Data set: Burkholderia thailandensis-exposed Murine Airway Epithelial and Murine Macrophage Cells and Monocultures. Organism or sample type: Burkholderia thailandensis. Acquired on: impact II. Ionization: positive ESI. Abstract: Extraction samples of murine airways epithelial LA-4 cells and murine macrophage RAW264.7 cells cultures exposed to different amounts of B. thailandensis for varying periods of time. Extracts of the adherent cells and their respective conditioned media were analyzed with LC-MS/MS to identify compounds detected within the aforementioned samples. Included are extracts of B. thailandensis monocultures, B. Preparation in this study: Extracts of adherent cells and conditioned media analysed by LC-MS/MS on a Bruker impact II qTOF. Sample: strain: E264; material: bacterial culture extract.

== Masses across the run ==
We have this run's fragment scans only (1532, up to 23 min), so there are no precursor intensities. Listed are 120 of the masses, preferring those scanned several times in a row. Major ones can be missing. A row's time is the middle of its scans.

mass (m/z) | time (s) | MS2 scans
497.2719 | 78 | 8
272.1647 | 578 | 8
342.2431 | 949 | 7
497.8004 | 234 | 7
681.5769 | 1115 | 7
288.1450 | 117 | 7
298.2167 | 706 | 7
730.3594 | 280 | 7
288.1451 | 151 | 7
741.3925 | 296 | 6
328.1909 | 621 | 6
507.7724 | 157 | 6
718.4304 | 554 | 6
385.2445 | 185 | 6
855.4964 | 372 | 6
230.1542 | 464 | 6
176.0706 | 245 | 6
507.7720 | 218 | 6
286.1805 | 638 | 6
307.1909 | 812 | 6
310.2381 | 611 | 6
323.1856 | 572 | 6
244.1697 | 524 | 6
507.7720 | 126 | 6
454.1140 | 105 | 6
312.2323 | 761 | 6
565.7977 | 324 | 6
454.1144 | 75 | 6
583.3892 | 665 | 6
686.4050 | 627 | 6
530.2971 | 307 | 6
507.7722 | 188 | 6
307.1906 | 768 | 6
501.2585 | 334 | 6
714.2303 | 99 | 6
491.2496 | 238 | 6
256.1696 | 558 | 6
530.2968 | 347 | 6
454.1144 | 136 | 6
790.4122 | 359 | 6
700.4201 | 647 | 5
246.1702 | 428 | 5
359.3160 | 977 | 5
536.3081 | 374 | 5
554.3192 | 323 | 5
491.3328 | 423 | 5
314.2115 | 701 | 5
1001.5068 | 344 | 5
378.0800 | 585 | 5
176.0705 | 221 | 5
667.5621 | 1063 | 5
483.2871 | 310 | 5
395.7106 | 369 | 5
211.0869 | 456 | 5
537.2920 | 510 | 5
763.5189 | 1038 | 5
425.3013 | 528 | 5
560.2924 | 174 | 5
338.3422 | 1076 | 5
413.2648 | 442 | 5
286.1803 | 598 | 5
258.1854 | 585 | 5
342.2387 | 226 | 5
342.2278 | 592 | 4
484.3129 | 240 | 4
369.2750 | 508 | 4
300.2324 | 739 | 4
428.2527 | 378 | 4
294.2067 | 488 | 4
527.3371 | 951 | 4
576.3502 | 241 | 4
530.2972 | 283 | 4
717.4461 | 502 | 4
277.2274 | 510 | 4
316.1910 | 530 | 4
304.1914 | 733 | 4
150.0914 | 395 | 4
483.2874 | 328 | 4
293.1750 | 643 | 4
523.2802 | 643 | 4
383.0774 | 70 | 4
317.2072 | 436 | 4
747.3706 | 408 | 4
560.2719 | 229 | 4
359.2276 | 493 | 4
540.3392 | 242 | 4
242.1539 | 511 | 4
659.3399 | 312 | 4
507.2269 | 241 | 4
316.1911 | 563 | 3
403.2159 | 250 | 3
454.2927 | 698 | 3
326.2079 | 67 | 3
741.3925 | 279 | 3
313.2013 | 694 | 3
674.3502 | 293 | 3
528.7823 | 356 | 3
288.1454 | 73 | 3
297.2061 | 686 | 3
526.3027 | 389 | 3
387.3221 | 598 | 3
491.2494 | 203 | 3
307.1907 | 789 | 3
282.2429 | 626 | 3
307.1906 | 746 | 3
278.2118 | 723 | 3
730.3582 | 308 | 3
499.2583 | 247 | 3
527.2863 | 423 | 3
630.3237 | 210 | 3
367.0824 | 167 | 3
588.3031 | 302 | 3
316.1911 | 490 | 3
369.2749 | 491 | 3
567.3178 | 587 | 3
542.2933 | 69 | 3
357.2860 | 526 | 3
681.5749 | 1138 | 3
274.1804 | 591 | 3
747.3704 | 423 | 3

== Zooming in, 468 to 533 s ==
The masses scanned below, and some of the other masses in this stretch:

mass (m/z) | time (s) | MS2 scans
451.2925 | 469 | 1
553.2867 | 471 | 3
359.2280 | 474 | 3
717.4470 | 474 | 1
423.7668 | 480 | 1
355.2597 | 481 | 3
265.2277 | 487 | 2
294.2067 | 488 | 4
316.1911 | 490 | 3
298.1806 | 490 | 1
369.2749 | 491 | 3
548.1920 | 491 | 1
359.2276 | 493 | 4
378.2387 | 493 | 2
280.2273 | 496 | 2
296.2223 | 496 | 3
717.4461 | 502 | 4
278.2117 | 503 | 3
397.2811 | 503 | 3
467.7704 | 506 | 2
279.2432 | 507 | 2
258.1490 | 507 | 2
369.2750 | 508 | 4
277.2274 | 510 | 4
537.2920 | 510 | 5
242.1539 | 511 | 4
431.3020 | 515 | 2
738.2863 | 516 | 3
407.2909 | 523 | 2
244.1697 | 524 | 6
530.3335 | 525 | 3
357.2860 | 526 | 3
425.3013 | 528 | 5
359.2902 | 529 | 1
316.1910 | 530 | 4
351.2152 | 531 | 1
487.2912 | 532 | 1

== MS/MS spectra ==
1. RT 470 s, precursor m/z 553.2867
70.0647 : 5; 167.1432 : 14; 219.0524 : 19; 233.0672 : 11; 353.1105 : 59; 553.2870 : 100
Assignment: Small ions: 167.1432 C11H19O+, 70.0647 C4H8N+. Ranked ion formulas (unconfirmed): C26H41N4O9+ 0.14.

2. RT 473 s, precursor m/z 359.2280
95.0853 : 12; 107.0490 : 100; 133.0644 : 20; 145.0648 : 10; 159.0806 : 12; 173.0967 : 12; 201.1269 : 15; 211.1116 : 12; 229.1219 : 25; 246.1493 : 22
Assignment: Small ions: 133.0644 C9H9O+, 107.0490 C7H7O+, 95.0853 C7H11+.

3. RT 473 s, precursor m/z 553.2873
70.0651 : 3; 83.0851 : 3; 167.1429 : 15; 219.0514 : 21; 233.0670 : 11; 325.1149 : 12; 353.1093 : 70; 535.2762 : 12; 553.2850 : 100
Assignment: Precursor loses H2O to 535.2762. Small ions: 167.1429 C11H19O+. Ranked ion formulas (unconfirmed): C26H41N4O9+ 0.47.

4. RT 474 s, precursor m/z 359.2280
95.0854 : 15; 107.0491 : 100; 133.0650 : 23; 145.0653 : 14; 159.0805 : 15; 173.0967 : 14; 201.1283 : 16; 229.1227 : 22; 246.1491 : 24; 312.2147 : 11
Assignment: Small ions: 107.0491 C7H7O+, 95.0854 C7H11+.

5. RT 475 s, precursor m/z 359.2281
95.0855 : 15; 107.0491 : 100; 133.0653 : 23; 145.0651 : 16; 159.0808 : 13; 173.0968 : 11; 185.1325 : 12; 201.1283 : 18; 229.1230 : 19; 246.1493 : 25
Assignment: Small ions: 107.0491 C7H7O+, 95.0855 C7H11+.

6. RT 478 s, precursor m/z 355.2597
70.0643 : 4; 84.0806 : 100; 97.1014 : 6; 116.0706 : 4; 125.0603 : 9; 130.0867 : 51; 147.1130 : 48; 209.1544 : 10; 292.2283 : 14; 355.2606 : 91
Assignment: Assigned ions: 209.1544 C13H21O2+, 147.1130 C6H15N2O2+, 130.0867 C6H12NO2+, 84.0806 C5H10N+. Ion C19H35N2O4+, likely [M+H]+ of C19H34N2O4; structure open.

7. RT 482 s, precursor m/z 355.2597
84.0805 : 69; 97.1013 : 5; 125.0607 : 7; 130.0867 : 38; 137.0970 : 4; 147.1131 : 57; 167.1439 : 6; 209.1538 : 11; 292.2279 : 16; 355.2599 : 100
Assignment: Ion C19H35N2O4+, likely [M+H]+ of C19H34N2O4; structure open.

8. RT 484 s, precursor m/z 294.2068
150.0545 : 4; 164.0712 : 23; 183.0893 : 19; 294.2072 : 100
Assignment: Ion C17H28NO3+, likely [M+H]+ of C17H27NO3; structure open. A better scan would help confirm this.

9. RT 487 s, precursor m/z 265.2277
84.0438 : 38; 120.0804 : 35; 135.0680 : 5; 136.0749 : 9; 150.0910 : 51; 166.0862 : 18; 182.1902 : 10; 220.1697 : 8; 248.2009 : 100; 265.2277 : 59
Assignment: Precursor loses NH3 to 248.2009. Assigned ions: 248.2009 C16H26NO+, 150.0910 C9H12NO+, 84.0438 C4H6NO+. Best ion formula, uncertain: C16H29N2O+.

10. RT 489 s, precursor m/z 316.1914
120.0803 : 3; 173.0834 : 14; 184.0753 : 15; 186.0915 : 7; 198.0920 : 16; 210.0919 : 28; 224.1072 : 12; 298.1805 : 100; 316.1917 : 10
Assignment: Precursor loses H2O to 298.1805. Fragment formulas: 298.1805 C19H24NO2+, 198.0920 C13H12NO+, 184.0753 C12H10NO+. Ion C19H26NO3+, likely [M+H]+ of C19H25NO3; structure open.

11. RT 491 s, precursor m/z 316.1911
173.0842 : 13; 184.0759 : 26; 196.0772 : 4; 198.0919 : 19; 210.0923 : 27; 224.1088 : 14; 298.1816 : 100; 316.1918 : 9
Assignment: Precursor loses H2O to 298.1816. Assigned product ions: 198.0919 C13H12NO+, 184.0759 C12H10NO+. Ion C19H26NO3+, likely [M+H]+ of C19H25NO3; structure open.

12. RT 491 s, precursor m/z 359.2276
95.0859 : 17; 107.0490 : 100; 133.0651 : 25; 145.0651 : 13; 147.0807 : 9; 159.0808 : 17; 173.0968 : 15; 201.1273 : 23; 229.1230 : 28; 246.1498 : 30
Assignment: Small ions: 107.0490 C7H7O+, 95.0859 C7H11+.

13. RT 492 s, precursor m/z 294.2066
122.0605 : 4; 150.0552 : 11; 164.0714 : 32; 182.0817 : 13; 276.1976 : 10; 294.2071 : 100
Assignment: Fragments: 182.0817 C9H12NO3+, 164.0714 C9H10NO2+. Ion C17H28NO3+, likely [M+H]+ of C17H27NO3; structure open.

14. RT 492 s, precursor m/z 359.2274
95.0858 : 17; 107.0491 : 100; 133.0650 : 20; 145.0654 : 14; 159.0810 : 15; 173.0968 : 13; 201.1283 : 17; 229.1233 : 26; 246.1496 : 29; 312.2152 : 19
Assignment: Small ions: 107.0491 C7H7O+, 95.0858 C7H11+.

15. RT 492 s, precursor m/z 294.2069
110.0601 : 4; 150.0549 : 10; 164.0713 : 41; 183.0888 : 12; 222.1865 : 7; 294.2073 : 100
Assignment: Ion C17H28NO3+, likely [M+H]+ of C17H27NO3; structure open. A better scan would help confirm this.

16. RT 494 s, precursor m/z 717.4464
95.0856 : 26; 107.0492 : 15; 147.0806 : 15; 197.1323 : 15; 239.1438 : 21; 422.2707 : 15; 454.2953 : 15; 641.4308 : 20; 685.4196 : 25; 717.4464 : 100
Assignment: Precursor loses CH4O to 685.4196. Small ions: 107.0492 C7H7O+, 95.0856 C7H11+.

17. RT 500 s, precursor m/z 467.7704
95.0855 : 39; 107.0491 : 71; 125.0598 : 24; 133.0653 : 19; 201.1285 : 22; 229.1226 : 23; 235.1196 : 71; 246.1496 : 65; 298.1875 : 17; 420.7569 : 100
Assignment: Small ions: 125.0598 C7H9O2+, 107.0491 C7H7O+, 95.0855 C7H11+.

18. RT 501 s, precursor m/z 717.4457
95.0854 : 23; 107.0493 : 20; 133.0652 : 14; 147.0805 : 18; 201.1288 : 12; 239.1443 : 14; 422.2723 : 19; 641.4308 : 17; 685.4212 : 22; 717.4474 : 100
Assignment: Small ions: 107.0493 C7H7O+, 95.0854 C7H11+.

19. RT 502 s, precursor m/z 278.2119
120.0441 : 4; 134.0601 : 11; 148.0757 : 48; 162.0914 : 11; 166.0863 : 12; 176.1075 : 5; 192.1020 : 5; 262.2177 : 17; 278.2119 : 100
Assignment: Assigned ions: 166.0863 C9H12NO2+, 162.0914 C10H12NO+, 148.0757 C9H10NO+, 134.0601 C8H8NO+. Ion C17H28NO2+, likely [M+H]+ of C17H27NO2; structure open.

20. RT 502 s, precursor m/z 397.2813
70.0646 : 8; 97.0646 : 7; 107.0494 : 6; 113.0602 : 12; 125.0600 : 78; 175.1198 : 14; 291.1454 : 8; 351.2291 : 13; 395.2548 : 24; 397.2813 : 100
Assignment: Small ions: 125.0600 C7H9O2+, 107.0494 C7H7O+, 97.0646 C6H9O+.

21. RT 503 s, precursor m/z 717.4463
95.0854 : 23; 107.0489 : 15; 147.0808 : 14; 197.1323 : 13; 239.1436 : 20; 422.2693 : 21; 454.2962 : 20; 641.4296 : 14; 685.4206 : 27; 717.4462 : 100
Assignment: Precursor loses CH4O to 685.4206. Small ions: 107.0489 C7H7O+, 95.0854 C7H11+.

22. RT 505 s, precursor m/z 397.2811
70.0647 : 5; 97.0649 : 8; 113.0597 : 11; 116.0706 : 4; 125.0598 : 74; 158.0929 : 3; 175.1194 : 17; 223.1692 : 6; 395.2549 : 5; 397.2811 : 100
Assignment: Small ions: 125.0598 C7H9O2+, 116.0706 C5H10NO2+, 113.0597 C6H9O2+, 97.0649 C6H9O+, 70.0647 C4H8N+. Ranked ion formulas (unconfirmed): C20H37N4O4+ 0.76. The first would be C20H36N4O4 as [M+H]+.

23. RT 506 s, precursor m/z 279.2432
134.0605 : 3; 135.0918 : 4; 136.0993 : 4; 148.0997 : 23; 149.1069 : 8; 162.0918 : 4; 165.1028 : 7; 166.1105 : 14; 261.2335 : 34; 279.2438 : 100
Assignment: Precursor loses H2O to 261.2335. Best ion formula, uncertain: C17H31N2O+. A better scan would help confirm this.

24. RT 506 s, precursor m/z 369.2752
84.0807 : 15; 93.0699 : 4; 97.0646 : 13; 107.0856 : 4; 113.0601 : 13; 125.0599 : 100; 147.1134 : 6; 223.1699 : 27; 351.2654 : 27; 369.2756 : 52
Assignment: Precursor loses H2O to 351.2654. Ion C20H37N2O4+, likely [M+H]+ of C20H36N2O4; structure open.

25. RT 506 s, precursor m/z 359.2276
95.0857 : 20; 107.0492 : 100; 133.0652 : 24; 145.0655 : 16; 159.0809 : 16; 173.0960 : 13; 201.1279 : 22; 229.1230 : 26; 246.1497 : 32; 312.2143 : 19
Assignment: Small ions: 107.0492 C7H7O+, 95.0857 C7H11+.

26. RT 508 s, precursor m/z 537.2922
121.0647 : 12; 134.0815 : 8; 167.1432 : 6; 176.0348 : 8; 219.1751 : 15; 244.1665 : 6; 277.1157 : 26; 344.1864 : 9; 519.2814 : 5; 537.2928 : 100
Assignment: Precursor loses H2O to 519.2814. Small ions: 167.1432 C11H19O+, 134.0815 C5H12NO3+, 121.0647 C8H9O+.

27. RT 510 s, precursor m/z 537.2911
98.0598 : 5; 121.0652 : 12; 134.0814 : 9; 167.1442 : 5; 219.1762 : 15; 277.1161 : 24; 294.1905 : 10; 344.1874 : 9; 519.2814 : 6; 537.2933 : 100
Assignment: Precursor loses H2O to 519.2814. Small ions: 134.0814 C5H12NO3+, 121.0652 C8H9O+, 98.0598 C5H8NO+.

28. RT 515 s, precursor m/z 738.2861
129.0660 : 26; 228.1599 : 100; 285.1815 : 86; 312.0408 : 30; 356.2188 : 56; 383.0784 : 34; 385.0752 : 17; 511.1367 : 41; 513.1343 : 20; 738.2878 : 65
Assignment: Small ions: 129.0660 C5H9N2O2+.

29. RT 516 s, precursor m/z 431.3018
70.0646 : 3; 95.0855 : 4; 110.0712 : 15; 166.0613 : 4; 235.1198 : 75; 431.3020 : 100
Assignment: Small ions: 110.0712 C5H8N3+, 95.0855 C7H11+. Possible markers: 110.0712 (histidine immonium). Ranked ion formulas (unconfirmed): C24H39N4O3+ 0.45.

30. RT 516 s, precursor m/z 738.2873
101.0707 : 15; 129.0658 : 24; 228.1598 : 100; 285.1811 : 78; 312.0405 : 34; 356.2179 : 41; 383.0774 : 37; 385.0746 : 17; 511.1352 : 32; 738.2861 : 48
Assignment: Small ions: 129.0658 C5H9N2O2+, 101.0707 C4H9N2O+. Ranked ion formulas (unconfirmed): C38H48N3O8S2+ 0.49.

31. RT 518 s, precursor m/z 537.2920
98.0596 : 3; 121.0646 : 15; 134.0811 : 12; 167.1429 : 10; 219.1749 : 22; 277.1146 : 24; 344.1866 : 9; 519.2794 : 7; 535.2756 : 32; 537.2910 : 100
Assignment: Small ions: 167.1429 C11H19O+, 134.0811 C5H12NO3+, 121.0646 C8H9O+. Ranked ion formulas (unconfirmed): C26H41N4O8+ 0.39.

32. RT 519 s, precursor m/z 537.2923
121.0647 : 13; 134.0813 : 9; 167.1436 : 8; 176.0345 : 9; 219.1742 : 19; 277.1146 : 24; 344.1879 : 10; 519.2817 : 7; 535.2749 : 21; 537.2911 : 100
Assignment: Precursor loses H2O to 519.2817. Small ions: 134.0813 C5H12NO3+, 121.0647 C8H9O+. Ranked ion formulas (unconfirmed): C26H41N4O8+ 0.46.

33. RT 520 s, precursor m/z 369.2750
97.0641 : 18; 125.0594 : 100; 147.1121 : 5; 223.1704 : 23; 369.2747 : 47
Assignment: Ion C20H37N2O4+, likely [M+H]+ of C20H36N2O4; structure open. A better scan would help confirm this.

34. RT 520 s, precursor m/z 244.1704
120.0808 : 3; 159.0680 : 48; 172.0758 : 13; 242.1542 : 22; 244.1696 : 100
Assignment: [M+H]+ of C16H21NO, probably HHQ, CCCCCCCc1cc(=O)c2ccccc2[nH]1.
Ranked candidates for C16H21NO [M+H]+:
- HHQ, CCCCCCCc1cc(=O)c2ccccc2[nH]1, p=0.86
- 2-(5-methylhexyl)-1H-quinolin-4-one, CC(C)CCCCc1cc(=O)c2ccccc2[nH]1, p=0.05
- not listed, p=0.09

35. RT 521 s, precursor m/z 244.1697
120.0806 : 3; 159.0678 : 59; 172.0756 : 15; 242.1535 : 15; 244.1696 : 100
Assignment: [M+H]+ of C16H21NO, probably HHQ, CCCCCCCc1cc(=O)c2ccccc2[nH]1. Class: Quinolines and derivatives.
Ranked candidates for C16H21NO [M+H]+:
- HHQ, CCCCCCCc1cc(=O)c2ccccc2[nH]1, p=0.86
- 2-(5-methylhexyl)-1H-quinolin-4-one, CC(C)CCCCc1cc(=O)c2ccccc2[nH]1, p=0.05
- not listed, p=0.09

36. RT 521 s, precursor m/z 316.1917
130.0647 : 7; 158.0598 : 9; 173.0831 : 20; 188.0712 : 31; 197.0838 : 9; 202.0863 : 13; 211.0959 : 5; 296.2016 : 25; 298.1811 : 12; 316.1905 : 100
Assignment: Precursor loses H2O to 298.1811. Assigned product ions: 298.1811 C19H24NO2+, 202.0863 C12H12NO2+, 188.0712 C11H10NO2+. Ion C19H26NO3+, likely [M+H]+ of C19H25NO3; structure open. Class: Quinolines and derivatives.

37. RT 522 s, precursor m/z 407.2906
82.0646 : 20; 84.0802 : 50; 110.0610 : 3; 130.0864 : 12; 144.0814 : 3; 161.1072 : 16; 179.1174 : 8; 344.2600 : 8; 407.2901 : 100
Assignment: Ion C23H39N2O4+, likely [M+H]+ of C23H38N2O4; structure open.

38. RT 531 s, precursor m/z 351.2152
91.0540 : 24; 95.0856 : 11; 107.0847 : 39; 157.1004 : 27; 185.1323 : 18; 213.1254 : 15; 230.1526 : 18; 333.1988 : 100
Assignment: Small ions: 95.0856 C7H11+, 91.0540 C7H7+. Possible markers: 91.0540 (benzyl or tropylium).

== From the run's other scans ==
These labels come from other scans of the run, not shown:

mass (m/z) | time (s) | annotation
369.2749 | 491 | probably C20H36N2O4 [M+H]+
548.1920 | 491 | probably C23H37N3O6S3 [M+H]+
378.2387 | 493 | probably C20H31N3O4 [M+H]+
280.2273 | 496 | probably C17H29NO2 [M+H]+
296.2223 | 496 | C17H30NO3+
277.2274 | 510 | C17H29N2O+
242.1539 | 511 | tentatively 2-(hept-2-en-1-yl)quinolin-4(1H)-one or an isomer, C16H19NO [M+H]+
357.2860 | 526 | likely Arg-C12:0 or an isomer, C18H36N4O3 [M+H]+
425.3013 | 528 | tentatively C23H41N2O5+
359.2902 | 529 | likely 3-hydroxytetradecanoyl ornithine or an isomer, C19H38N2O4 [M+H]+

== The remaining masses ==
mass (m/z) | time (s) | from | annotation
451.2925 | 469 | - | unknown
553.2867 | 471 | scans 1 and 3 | unknown
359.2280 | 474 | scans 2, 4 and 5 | unknown
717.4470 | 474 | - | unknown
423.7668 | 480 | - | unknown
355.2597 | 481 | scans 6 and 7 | probably C19H34N2O4 [M+H]+
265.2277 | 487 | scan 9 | tentatively C16H29N2O+
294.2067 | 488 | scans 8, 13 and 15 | probably C17H27NO3 [M+H]+
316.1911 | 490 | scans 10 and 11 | probably C19H25NO3 [M+H]+
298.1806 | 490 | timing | probably [M+H-H2O]+ of the molecule that gives 316.1911 (C19H25NO3)
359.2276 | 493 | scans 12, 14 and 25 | unknown
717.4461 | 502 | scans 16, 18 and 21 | unknown
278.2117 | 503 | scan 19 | probably C17H27NO2 [M+H]+
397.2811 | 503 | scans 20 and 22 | unknown
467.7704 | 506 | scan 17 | unknown
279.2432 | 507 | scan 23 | tentatively C17H31N2O+
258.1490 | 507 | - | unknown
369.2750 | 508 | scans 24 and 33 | probably C20H36N2O4 [M+H]+
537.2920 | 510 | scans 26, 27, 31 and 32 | unknown
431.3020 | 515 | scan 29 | unknown
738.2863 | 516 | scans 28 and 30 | unknown
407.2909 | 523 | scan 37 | probably C23H38N2O4 [M+H]+
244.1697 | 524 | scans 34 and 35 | likely HHQ, C16H21NO [M+H]+
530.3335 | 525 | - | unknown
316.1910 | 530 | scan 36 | probably C19H25NO3 [M+H]+
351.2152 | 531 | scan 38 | unknown
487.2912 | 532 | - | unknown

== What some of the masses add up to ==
- At 490 s, 2 masses probably come from one molecule, C19H25NO3: 316.1911 [M+H]+ and 298.1806 [M+H-H2O]+.